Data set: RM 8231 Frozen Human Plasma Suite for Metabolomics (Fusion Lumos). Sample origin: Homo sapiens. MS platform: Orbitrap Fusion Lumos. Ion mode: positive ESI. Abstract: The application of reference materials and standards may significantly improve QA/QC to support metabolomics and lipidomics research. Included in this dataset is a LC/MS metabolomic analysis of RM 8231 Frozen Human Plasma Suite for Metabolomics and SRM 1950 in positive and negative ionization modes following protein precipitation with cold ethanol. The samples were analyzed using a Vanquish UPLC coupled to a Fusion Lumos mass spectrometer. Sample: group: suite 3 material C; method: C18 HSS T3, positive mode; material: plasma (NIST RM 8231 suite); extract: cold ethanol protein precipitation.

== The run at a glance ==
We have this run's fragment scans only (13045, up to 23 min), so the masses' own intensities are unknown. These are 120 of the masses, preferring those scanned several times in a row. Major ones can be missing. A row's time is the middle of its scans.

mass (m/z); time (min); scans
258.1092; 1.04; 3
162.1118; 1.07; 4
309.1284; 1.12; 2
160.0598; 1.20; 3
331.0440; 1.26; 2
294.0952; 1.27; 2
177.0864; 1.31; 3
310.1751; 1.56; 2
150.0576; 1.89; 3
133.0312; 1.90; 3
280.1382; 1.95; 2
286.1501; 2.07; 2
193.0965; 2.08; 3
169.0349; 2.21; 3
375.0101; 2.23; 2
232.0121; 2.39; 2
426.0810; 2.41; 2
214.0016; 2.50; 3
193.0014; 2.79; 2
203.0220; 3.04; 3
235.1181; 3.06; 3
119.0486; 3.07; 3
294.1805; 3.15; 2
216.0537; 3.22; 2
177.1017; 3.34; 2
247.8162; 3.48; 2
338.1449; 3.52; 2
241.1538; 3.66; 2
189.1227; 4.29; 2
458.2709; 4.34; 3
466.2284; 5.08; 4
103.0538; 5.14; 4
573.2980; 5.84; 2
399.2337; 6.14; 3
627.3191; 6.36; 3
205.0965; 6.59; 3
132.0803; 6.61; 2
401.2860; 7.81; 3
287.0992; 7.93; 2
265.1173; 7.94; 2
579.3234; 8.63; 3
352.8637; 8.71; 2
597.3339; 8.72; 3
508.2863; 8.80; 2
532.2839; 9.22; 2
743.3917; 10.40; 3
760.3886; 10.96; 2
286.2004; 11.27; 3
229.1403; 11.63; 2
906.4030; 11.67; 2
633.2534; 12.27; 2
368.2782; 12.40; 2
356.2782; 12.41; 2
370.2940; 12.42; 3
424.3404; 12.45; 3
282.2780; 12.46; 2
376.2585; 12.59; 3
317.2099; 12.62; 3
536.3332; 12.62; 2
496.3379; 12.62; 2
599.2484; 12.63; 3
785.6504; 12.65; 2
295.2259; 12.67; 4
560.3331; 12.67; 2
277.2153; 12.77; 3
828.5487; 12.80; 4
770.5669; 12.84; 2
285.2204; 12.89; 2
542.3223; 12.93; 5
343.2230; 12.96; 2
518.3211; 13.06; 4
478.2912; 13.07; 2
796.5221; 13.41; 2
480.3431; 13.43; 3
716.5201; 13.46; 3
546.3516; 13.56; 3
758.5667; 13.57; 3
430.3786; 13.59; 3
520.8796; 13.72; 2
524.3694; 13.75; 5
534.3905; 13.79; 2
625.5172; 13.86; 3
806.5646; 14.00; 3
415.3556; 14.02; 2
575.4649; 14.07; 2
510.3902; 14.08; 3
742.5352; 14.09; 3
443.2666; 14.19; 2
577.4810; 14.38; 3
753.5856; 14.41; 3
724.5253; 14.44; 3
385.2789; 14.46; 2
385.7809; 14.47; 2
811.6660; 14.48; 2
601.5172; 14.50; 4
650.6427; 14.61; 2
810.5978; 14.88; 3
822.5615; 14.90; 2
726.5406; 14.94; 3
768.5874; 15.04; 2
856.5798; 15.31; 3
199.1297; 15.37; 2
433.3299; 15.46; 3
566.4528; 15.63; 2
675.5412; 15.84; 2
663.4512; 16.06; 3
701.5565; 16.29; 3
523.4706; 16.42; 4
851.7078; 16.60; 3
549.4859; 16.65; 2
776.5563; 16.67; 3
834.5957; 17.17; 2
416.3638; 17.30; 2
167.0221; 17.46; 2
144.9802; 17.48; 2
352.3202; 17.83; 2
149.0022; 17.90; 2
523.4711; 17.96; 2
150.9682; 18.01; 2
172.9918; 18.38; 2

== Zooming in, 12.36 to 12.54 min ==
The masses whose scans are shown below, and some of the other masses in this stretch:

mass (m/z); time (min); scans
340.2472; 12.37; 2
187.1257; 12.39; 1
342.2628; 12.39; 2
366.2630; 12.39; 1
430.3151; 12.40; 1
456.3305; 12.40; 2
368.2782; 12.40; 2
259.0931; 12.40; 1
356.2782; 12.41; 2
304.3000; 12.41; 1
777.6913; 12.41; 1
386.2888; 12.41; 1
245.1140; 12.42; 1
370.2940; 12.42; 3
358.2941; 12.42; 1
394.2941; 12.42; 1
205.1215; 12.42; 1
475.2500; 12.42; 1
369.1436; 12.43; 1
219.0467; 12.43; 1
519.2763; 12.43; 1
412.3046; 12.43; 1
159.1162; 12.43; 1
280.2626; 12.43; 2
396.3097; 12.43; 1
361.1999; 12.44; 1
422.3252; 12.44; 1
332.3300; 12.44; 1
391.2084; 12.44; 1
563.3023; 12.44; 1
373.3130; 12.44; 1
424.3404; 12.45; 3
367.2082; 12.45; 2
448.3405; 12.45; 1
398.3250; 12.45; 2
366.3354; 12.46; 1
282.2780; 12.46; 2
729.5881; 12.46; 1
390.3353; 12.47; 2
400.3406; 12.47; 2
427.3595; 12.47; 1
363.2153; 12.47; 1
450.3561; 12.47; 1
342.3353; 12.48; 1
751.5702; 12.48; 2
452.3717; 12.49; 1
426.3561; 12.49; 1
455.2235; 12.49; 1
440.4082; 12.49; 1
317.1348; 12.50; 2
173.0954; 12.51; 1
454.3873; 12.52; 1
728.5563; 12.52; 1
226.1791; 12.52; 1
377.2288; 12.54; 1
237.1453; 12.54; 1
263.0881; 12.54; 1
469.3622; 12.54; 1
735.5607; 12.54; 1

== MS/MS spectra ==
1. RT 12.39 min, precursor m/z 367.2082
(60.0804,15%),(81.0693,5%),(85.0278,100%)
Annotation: Tentative composition C18H32NaO6+. This ion alone may not settle the call.
Peak assignments: 81.0693 C6H9+; 85.0278 C4H5O2+

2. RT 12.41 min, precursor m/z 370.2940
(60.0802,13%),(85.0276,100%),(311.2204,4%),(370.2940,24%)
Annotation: Ion C21H40NO4+, likely [M]+ of C21H40NO4; structure open. Likely class: Fatty Acyls.
Peak assignments: 60.0802 C3H10N+; 85.0276 C4H5O2+; 311.2204 C18H31O4+ loss of C3H9N; 370.2940 precursor

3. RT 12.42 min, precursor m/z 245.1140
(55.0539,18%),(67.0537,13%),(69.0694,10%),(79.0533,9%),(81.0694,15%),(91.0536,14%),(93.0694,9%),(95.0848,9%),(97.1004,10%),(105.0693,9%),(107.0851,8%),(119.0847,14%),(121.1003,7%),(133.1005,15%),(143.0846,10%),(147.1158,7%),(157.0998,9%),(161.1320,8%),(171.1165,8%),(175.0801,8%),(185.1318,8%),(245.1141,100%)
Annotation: Ion C13H18NaO3+, likely [M+Na]+ of C13H18O3; structure open.
Peak assignments: 55.0539 C4H7+ loss of C9H11NaO3; 67.0537 C5H7+ loss of C8H11NaO3; 69.0694 C5H9+ loss of C8H9NaO3; 79.0533 C6H7+ loss of C7H11NaO3; 81.0694 C6H9+ loss of C7H9NaO3; 91.0536 C7H7+ loss of C6H11NaO3; 93.0694 C7H9+ loss of C6H9NaO3; 95.0848 C7H11+ loss of C6H7NaO3; 97.1004 C7H13+ loss of C6H5NaO3; 105.0693 C8H9+ loss of C5H9NaO3; 107.0851 C8H11+ loss of C5H7NaO3; 119.0847 C9H11+ loss of C4H7NaO3; 121.1003 C9H13+ loss of C4H5NaO3; 133.1005 C10H13+ loss of C3H5NaO3; 143.0846 C11H11+; 147.1158 C11H15+ loss of C2H3NaO3; 157.0998 C12H13+; 161.1320 C12H17+ loss of CHNaO3; 171.1165 C13H15+; 245.1141 precursor
Chance of each structure for C13H18O3 [M+Na]+: 0.11 2-Hydroxyibuprofen, CC(C(=O)O)c1ccc(CC(C)(C)O)cc1; 0.05 CC(C)=CC1(C)C2OC(=O)C1(C)C(=O)C2C; 0.04 Annuionone B, CC(=O)C=CC1C2(C)COC1(C)CC(=O)C2; 0.80 none of these

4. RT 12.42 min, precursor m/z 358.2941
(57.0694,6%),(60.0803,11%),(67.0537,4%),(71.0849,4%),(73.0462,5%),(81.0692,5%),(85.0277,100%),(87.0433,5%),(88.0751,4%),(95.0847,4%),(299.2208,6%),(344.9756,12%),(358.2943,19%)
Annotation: Lipid: CAR 13:0 (C20H39NO4, [M+H]+). Branching and the place of the chain on the backbone are not determined.
Peak assignments: 57.0694 C4H9+; 60.0803 C3H10N+; 67.0537 C5H7+; 71.0849 C5H11+; 81.0692 C6H9+; 85.0277 C4H5O2+; 87.0433 C4H7O2+; 88.0751 C4H10NO+; 95.0847 C7H11+; 358.2943 precursor

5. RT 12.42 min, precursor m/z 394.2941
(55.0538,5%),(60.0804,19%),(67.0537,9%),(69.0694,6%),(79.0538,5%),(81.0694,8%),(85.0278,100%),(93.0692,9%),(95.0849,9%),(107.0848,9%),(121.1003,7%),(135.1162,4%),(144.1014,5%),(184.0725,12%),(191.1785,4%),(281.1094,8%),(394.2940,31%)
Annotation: CAR 16:3, C23H39NO4, [M+H]+; acylcarnitine by its class-specific fragments.
Peak assignments: 55.0538 C4H7+; 60.0804 C3H10N+; 67.0537 C5H7+; 69.0694 C5H9+; 79.0538 C6H7+; 81.0694 C6H9+; 85.0278 C4H5O2+; 93.0692 C7H9+; 95.0849 C7H11+; 107.0848 C8H11+; 121.1003 C9H13+; 135.1162 C10H15+; 144.1014 C7H14NO2+; 191.1785 C14H23+; 394.2940 precursor

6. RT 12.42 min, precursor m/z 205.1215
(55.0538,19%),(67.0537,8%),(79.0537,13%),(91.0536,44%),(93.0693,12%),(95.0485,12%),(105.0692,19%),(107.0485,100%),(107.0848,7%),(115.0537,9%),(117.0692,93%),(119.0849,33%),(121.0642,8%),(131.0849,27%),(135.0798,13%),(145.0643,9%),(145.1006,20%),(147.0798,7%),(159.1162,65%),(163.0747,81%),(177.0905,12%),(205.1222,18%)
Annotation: 2-Hydroxyibuprofen, CC(C(=O)O)c1ccc(CC(C)(C)O)cc1; C13H18O3, [M+H-H2O]+. No standard was run. Likely class: Phenylpropanoic acids.
Peak assignments: 55.0538 C4H7+ loss of C9H10O2; 67.0537 C5H7+ loss of C8H10O2; 79.0537 C6H7+ loss of C7H10O2; 91.0536 C7H7+ benzyl/tropylium; 93.0693 C7H9+ loss of C6H8O2; 95.0485 C6H7O+ loss of C7H10O; 105.0692 C8H9+ loss of C5H8O2; 107.0485 C7H7O+ loss of C6H10O; 107.0848 C8H11+ loss of C5H6O2; 115.0537 C9H7+ loss of C4H10O2; 117.0692 C9H9+ loss of C4H8O2; 119.0849 C9H11+ loss of C4H6O2; 121.0642 C8H9O+ loss of C5H8O; 131.0849 C10H11+ loss of C3H6O2; 135.0798 C9H11O+ loss of C4H6O; 145.0643 C10H9O+ loss of C3H8O; 145.1006 C11H13+ loss of C2H4O2; 147.0798 C10H11O+ loss of C3H6O; 159.1162 C12H15+ loss of CH2O2; 163.0747 C10H11O2+ loss of C3H6; 177.0905 C11H13O2+ loss of C2H4; 205.1222 precursor
Chance of each structure for C13H18O3 [M+H-H2O]+: 0.91 2-Hydroxyibuprofen, CC(C(=O)O)c1ccc(CC(C)(C)O)cc1; 0.09 none of these

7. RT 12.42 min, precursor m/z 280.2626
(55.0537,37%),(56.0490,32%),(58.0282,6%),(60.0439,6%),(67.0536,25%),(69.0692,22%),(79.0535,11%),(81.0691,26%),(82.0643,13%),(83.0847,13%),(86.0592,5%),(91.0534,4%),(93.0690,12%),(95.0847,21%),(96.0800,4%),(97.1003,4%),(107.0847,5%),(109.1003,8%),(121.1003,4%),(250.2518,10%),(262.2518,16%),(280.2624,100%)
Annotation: Tentatively the lipid SPB 18:2;O2 (C18H35NO2, [M+H-H2O]+).
Peak assignments: 55.0537 C4H7+; 56.0490 C3H6N+; 58.0282 C2H4NO+; 60.0439 C2H6NO+; 67.0536 C5H7+; 69.0692 C5H9+; 79.0535 C6H7+; 81.0691 C6H9+ loss of C12H25NO; 82.0643 C5H8N+ loss of C13H26O; 83.0847 C6H11+ loss of C12H23NO; 86.0592 C4H8NO+ loss of C14H26; 91.0534 C7H7+; 93.0690 C7H9+ loss of C11H25NO; 95.0847 C7H11+ loss of C11H23NO; 96.0800 C6H10N+ loss of C12H24O; 97.1003 C7H13+ loss of C11H21NO; 107.0847 C8H11+ loss of C10H23NO; 109.1003 C8H13+ loss of C10H21NO; 121.1003 C9H13+ loss of C9H21NO; 250.2518 C17H32N+ loss of CH2O; 262.2518 C18H32N+ loss of H2O; 280.2624 precursor

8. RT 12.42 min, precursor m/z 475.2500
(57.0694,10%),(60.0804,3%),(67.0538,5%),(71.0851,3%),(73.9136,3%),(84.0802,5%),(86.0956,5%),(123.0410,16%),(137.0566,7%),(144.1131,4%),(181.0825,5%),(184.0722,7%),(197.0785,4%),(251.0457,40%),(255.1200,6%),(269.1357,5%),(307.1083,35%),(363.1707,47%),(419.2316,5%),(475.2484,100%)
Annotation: Low-mass fragments fit 86.0956 C5H12N+, 84.0802 C5H10N+, 71.0851 C5H11+, 67.0538 C5H7+, 60.0804 C3H10N+, 57.0694 C4H9+. Formula: undetermined. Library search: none.

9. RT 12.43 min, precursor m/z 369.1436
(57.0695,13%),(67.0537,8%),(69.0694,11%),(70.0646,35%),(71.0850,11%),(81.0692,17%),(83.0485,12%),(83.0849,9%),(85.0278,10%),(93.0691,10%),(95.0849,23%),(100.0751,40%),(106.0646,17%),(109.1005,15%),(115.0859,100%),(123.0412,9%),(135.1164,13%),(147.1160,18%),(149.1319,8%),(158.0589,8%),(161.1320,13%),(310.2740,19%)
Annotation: Ion C20H21N2O5+, likely [M+H]+ of C20H20N2O5; structure open. Likely class: Carboxylic acids and derivatives. A better scan would help confirm this.
Peak assignments: 57.0695 C4H9+; 67.0537 C5H7+; 69.0694 C5H9+; 70.0646 C4H8N+; 71.0850 C5H11+; 81.0692 C6H9+; 83.0485 C5H7O+; 83.0849 C6H11+; 85.0278 C4H5O2+; 93.0691 C7H9+; 95.0849 C7H11+; 100.0751 C5H10NO+; 106.0646 C7H8N+; 109.1005 C8H13+; 115.0859 C5H11N2O+; 135.1164 C10H15+; 147.1160 C11H15+; 158.0589 C10H8NO+; 161.1320 C12H17+
Chance of each structure for C20H20N2O5 [M+H]+: 0.11 O=C(O)CC(N=Cc1ccccc1)C(=O)NC(Cc1ccccc1)C(=O)O (in silico); 0.04 O=C(O)CC1NC(c2ccccc2)N(C(Cc2ccccc2)C(=O)O)C1=O (in silico); 0.85 none of these

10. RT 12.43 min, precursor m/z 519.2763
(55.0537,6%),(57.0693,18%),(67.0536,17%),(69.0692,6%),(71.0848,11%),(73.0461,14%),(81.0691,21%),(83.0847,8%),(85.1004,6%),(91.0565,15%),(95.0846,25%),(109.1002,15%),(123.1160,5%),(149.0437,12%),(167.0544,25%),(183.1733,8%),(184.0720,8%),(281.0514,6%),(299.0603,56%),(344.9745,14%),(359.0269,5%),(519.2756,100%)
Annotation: Low-mass fragments fit 149.0437 C5H9O5+, 123.1160 C9H15+, 109.1002 C8H13+, 95.0846 C7H11+, 85.1004 C6H13+, 83.0847 C6H11+, 81.0691 C6H9+, 71.0848 C5H11+, 69.0692 C5H9+, 67.0536 C5H7+, 57.0693 C4H9+, 55.0537 C4H7+. Formula: undetermined. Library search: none.

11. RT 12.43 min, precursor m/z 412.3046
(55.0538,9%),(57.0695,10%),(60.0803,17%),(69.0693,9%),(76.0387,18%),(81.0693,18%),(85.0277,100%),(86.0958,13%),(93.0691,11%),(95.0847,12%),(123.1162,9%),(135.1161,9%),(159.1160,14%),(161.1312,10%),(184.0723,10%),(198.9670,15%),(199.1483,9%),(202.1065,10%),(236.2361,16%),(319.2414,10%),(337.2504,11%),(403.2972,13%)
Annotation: Lipid: CAR 16:2;O (C23H41NO5, [M+H]+). The places of the oxygens and of any double bond are not determined.
Peak assignments: 55.0538 C4H7+; 57.0695 C4H9+; 60.0803 C3H10N+; 69.0693 C5H9+; 76.0387 C2H6NO2+; 81.0693 C6H9+; 85.0277 C4H5O2+; 86.0958 C5H12N+; 93.0691 C7H9+; 95.0847 C7H11+; 123.1162 C9H15+; 135.1161 C10H15+; 159.1160 C12H15+; 161.1312 C12H17+; 202.1065 C9H16NO4+; 236.2361 C16H30N+ loss of C7H12O5

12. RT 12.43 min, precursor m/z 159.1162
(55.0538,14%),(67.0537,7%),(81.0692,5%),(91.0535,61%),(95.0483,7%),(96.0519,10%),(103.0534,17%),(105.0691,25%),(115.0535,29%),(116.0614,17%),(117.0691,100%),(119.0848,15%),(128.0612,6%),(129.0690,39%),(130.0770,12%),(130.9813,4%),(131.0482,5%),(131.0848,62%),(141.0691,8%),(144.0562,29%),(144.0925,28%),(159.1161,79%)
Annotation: Composition C12H15+; not identified further. May be an in-source fragment.
Peak assignments: 55.0538 C4H7+ loss of C8H8; 67.0537 C5H7+ loss of C7H8; 81.0692 C6H9+ loss of C6H6; 91.0535 C7H7+ loss of C5H8; 103.0534 C8H7+ loss of C4H8; 105.0691 C8H9+ loss of C4H6; 115.0535 C9H7+ loss of C3H8; 116.0614 C9H8+•; 117.0691 C9H9+ loss of C3H6; 119.0848 C9H11+ loss of C3H4; 129.0690 C10H9+ loss of C2H6; 130.0770 C10H10+•; 131.0848 C10H11+ loss of C2H4; 144.0925 C11H12+•; 159.1161 precursor

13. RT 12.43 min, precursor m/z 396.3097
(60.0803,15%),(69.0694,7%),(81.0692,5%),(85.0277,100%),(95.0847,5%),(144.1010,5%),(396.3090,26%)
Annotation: Composition C23H42NO4+; not identified further. Likely class: Fatty Acyls.
Peak assignments: 60.0803 C3H10N+; 69.0694 C5H9+; 81.0692 C6H9+; 85.0277 C4H5O2+; 95.0847 C7H11+; 144.1010 C7H14NO2+; 396.3090 precursor

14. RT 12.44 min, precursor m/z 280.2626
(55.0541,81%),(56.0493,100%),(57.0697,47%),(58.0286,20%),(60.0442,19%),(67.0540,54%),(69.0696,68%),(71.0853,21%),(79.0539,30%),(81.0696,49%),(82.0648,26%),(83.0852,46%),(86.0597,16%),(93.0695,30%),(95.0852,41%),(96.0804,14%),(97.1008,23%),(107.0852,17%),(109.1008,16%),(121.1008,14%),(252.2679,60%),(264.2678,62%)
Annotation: Tentatively the lipid SPB 18:2;O2 (C18H35NO2, [M+H-H2O]+).
Peak assignments: 55.0541 C4H7+; 56.0493 C3H6N+; 57.0697 C4H9+; 58.0286 C2H4NO+; 60.0442 C2H6NO+; 67.0540 C5H7+; 69.0696 C5H9+; 71.0853 C5H11+; 79.0539 C6H7+; 81.0696 C6H9+ loss of C12H25NO; 82.0648 C5H8N+ loss of C13H26O; 83.0852 C6H11+ loss of C12H23NO; 86.0597 C4H8NO+ loss of C14H26; 93.0695 C7H9+ loss of C11H25NO; 95.0852 C7H11+ loss of C11H23NO; 96.0804 C6H10N+ loss of C12H24O; 97.1008 C7H13+ loss of C11H21NO; 107.0852 C8H11+ loss of C10H23NO; 109.1008 C8H13+ loss of C10H21NO; 121.1008 C9H13+ loss of C9H21NO; 252.2679 C17H34N+ loss of CO

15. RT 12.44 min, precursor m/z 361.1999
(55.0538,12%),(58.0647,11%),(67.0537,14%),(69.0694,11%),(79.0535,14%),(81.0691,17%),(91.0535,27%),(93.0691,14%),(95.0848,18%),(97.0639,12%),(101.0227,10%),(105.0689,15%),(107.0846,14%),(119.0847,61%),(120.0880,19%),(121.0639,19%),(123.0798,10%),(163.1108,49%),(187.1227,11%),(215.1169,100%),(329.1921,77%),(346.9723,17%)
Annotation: Low-mass fragments fit 163.1108 C11H15O+, 123.0798 C8H11O+, 121.0639 C8H9O+, 119.0847 C9H11+, 107.0846 C8H11+, 105.0689 C8H9+, 101.0227 C4H5O3+, 97.0639 C6H9O+, 95.0848 C7H11+, 93.0691 C7H9+, 91.0535 C7H7+, 81.0691 C6H9+, 79.0535 C6H7+, 69.0694 C5H9+, 67.0537 C5H7+, 58.0647 C3H8N+, 55.0538 C4H7+. Commonly read as 91.0535 (benzyl or tropylium), though other structures fit. Formula: undetermined. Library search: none.

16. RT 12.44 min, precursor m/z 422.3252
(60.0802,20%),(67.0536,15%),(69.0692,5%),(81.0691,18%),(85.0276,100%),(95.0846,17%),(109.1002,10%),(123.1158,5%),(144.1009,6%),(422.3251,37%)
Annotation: Level 3: CAR 18:3 | C25H43NO4 | [M+H]+.
Peak assignments: 60.0802 C3H10N+; 67.0536 C5H7+; 69.0692 C5H9+; 81.0691 C6H9+; 85.0276 C4H5O2+; 95.0846 C7H11+; 109.1002 C8H13+; 123.1158 C9H15+; 144.1009 C7H14NO2+; 422.3251 precursor

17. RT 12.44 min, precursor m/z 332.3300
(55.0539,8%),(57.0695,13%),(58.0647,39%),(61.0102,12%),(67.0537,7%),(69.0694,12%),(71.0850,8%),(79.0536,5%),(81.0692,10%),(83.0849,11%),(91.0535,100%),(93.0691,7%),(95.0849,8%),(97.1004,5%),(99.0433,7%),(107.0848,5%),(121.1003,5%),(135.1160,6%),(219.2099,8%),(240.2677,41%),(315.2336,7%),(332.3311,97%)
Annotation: Tentative formulas, best first: C23H42N+ 0.84. If C23H42N+: peaks explained: 240.2677 C16H34N+, 219.2099 C16H27+, 135.1160 C10H15+, 121.1003 C9H13+, 107.0848 C8H11+, 97.1004 C7H13+, 95.0849 C7H11+, 93.0691 C7H9+, 91.0535 C7H7+, 83.0849 C6H11+, 81.0692 C6H9+, 79.0536 C6H7+, 71.0850 C5H11+, 69.0694 C5H9+, 67.0537 C5H7+, 58.0647 C3H8N+, 57.0695 C4H9+, 55.0539 C4H7+. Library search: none.

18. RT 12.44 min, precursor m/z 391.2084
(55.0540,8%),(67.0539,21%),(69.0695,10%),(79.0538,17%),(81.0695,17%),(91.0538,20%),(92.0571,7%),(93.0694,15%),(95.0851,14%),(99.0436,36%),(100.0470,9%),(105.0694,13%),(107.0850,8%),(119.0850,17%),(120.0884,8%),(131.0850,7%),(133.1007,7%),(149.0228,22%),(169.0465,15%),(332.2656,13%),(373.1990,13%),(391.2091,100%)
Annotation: Tentative composition C22H31O6+.
Peak assignments: 55.0540 C4H7+; 67.0539 C5H7+; 69.0695 C5H9+; 79.0538 C6H7+; 81.0695 C6H9+; 91.0538 C7H7+; 93.0694 C7H9+; 95.0851 C7H11+; 99.0436 C5H7O2+; 105.0694 C8H9+; 107.0850 C8H11+; 119.0850 C9H11+; 131.0850 C10H11+; 133.1007 C10H13+; 149.0228 C8H5O3+; 373.1990 C22H29O5+ loss of H2O; 391.2091 precursor

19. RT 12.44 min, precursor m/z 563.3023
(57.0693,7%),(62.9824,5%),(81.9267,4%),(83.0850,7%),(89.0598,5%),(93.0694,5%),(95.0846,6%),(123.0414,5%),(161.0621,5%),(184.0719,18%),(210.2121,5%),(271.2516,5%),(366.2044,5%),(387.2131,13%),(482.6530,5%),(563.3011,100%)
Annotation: Low-mass fragments fit 95.0846 C7H11+, 93.0694 C7H9+, 83.0850 C6H11+, 57.0693 C4H9+. Tentative formulas, best first: C31H47O7S+ 0.31. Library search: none.

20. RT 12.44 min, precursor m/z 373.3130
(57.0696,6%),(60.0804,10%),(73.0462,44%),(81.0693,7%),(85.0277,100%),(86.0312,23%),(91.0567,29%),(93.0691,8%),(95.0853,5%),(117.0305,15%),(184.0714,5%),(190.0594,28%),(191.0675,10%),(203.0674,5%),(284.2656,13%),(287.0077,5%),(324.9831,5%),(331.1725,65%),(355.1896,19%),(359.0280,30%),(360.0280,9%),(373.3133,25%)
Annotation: Tentative composition C21H42NO4+. The selected precursor is its M+1 isotope peak.

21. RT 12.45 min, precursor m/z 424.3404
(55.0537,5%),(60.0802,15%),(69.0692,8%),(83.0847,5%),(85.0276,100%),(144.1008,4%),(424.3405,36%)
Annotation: Composition C25H46NO4+; not identified further. Likely class: Fatty Acyls.
Peak assignments: 55.0537 C4H7+; 60.0802 C3H10N+; 69.0692 C5H9+; 83.0847 C6H11+; 85.0276 C4H5O2+; 144.1008 C7H14NO2+; 424.3405 precursor

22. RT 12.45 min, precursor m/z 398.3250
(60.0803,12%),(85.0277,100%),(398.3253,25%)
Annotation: Lipid: CAR 16:1 (C23H43NO4, [M+H]+).
Peak assignments: 60.0803 C3H10N+; 85.0277 C4H5O2+; 398.3253 precursor

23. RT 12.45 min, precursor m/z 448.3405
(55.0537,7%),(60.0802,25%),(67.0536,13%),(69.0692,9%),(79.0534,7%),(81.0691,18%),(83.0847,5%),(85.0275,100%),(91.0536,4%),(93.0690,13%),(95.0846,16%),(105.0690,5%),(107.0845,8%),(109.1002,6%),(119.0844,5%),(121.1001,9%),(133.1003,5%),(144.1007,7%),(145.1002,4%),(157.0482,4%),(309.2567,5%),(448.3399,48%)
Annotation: Lipid CAR 20:4 (C27H45NO4, [M+H]+), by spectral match. (acylcarnitine).
Peak assignments: 55.0537 C4H7+; 60.0802 C3H10N+; 67.0536 C5H7+; 69.0692 C5H9+; 79.0534 C6H7+; 81.0691 C6H9+; 83.0847 C6H11+; 85.0275 C4H5O2+; 91.0536 C7H7+; 93.0690 C7H9+; 95.0846 C7H11+; 105.0690 C8H9+; 107.0845 C8H11+; 109.1002 C8H13+; 119.0844 C9H11+; 121.1001 C9H13+; 133.1003 C10H13+; 144.1007 C7H14NO2+; 145.1002 C11H13+; 157.0482 C7H9O4+; 448.3399 precursor

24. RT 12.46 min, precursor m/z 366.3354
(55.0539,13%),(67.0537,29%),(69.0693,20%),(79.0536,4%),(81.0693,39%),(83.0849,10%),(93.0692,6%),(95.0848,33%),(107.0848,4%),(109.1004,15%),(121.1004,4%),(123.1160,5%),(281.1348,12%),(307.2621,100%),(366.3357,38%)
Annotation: Tentatively the lipid FA 18:2 ester of choline (C23H44NO2, [M]+).
Peak assignments: 55.0539 C4H7+; 67.0537 C5H7+; 69.0693 C5H9+; 79.0536 C6H7+; 81.0693 C6H9+; 83.0849 C6H11+; 93.0692 C7H9+; 95.0848 C7H11+; 107.0848 C8H11+; 109.1004 C8H13+; 121.1004 C9H13+; 123.1160 C9H15+; 307.2621 C20H35O2+ loss of C3H9N; 366.3357 precursor

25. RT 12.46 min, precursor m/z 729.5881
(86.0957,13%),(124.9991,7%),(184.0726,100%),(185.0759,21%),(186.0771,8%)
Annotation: SM 36:2;O2, C41H81N2O6P, [M+H]+; sphingomyelin by its class-specific fragments.
Peak assignments: 86.0957 C5H12N+; 124.9991 C2H6O4P+; 184.0726 C5H15NO4P+

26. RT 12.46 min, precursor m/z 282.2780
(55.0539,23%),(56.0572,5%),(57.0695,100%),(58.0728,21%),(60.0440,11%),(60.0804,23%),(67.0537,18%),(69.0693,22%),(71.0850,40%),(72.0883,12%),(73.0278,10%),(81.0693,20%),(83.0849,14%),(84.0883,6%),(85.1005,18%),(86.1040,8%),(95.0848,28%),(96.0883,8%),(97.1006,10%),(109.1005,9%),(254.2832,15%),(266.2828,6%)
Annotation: Composition C18H36NO+; not identified further.
Peak assignments: 55.0539 C4H7+; 57.0695 C4H9+; 60.0440 C2H6NO+; 60.0804 C3H10N+; 67.0537 C5H7+; 69.0693 C5H9+; 71.0850 C5H11+; 81.0693 C6H9+; 83.0849 C6H11+ loss of C12H25NO; 85.1005 C6H13+ loss of C12H23NO; 95.0848 C7H11+ loss of C11H25NO; 97.1006 C7H13+ loss of C11H23NO; 109.1005 C8H13+ loss of C10H23NO; 254.2832 C17H36N+ loss of CO

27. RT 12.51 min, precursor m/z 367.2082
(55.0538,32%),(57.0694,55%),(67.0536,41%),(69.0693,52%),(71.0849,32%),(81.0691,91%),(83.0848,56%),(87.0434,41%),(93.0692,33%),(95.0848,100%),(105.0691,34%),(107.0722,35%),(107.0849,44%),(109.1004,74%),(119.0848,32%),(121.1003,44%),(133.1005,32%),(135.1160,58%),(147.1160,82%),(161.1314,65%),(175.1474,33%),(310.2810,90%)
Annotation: Tentative composition C18H32NaO6+. This ion alone may not settle the call.
Peak assignments: 55.0538 C4H7+; 57.0694 C4H9+; 67.0536 C5H7+; 69.0693 C5H9+; 71.0849 C5H11+; 81.0691 C6H9+; 83.0848 C6H11+; 87.0434 C4H7O2+; 93.0692 C7H9+; 95.0848 C7H11+; 105.0691 C8H9+; 107.0849 C8H11+; 109.1004 C8H13+; 119.0848 C9H11+; 121.1003 C9H13+; 133.1005 C10H13+; 135.1160 C10H15+; 147.1160 C11H15+; 161.1314 C12H17+; 175.1474 C13H19+

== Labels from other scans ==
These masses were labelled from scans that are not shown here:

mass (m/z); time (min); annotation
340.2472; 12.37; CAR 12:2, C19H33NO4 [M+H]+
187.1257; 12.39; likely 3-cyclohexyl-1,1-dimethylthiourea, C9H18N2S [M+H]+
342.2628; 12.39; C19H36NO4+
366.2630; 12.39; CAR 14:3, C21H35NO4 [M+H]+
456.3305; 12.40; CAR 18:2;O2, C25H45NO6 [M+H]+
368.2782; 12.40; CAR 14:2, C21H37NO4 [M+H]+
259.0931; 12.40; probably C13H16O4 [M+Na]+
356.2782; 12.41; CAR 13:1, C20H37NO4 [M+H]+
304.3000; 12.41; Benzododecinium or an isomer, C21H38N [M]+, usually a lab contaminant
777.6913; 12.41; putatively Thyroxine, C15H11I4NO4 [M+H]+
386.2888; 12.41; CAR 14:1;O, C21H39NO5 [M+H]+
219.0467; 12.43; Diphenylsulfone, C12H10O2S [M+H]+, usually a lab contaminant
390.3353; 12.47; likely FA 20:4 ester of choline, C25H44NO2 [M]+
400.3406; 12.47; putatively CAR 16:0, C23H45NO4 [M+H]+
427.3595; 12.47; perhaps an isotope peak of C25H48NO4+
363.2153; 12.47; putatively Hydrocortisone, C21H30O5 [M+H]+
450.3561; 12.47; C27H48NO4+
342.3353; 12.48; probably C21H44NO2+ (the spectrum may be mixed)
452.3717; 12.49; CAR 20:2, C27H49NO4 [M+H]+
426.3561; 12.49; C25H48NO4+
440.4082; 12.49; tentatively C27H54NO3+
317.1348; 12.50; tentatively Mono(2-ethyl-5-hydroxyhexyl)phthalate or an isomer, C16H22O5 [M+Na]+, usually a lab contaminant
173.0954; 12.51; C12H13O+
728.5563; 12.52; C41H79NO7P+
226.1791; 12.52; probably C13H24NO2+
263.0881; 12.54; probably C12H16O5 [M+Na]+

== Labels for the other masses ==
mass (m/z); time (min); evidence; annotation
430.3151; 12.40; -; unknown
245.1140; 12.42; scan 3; probably C13H18O3 [M+Na]+
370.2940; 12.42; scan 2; probably C21H40NO4 [M]+
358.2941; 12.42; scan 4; CAR 13:0, C20H39NO4 [M+H]+
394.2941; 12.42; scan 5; CAR 16:3, C23H39NO4 [M+H]+
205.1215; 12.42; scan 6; 2-Hydroxyibuprofen, C13H18O3 [M+H-H2O]+
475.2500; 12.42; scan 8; unknown
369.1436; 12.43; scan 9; probably C20H20N2O5 [M+H]+
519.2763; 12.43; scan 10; unknown
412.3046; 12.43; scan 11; CAR 16:2;O, C23H41NO5 [M+H]+
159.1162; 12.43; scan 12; C12H15+
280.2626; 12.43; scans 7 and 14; tentatively SPB 18:2;O2, C18H35NO2 [M+H-H2O]+
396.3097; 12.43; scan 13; C23H42NO4+
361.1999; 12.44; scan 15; unknown
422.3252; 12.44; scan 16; CAR 18:3, C25H43NO4 [M+H]+
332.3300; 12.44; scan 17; unknown
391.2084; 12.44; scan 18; tentatively C22H31O6+
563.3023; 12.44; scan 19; unknown
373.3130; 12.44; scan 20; perhaps an isotope peak of C21H42NO4+
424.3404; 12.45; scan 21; C25H46NO4+
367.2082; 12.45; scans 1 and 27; tentatively C18H32NaO6+
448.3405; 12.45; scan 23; putatively CAR 20:4, C27H45NO4 [M+H]+
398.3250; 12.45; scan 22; CAR 16:1, C23H43NO4 [M+H]+
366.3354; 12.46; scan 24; tentatively FA 18:2 ester of choline, C23H44NO2 [M]+
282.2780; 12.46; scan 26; C18H36NO+
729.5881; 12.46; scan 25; SM 36:2;O2, C41H81N2O6P [M+H]+
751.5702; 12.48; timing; probably [M+Na]+ of the molecule that gives 729.5881 (SM 36:2;O2)
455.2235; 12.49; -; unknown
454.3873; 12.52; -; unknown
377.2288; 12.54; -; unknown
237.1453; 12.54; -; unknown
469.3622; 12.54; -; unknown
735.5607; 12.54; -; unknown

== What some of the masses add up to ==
- At 12.46 min, 2 masses probably come from one molecule, SM 36:2;O2 (C41H81N2O6P): 729.5881 [M+H]+ and 751.5702 [M+Na]+.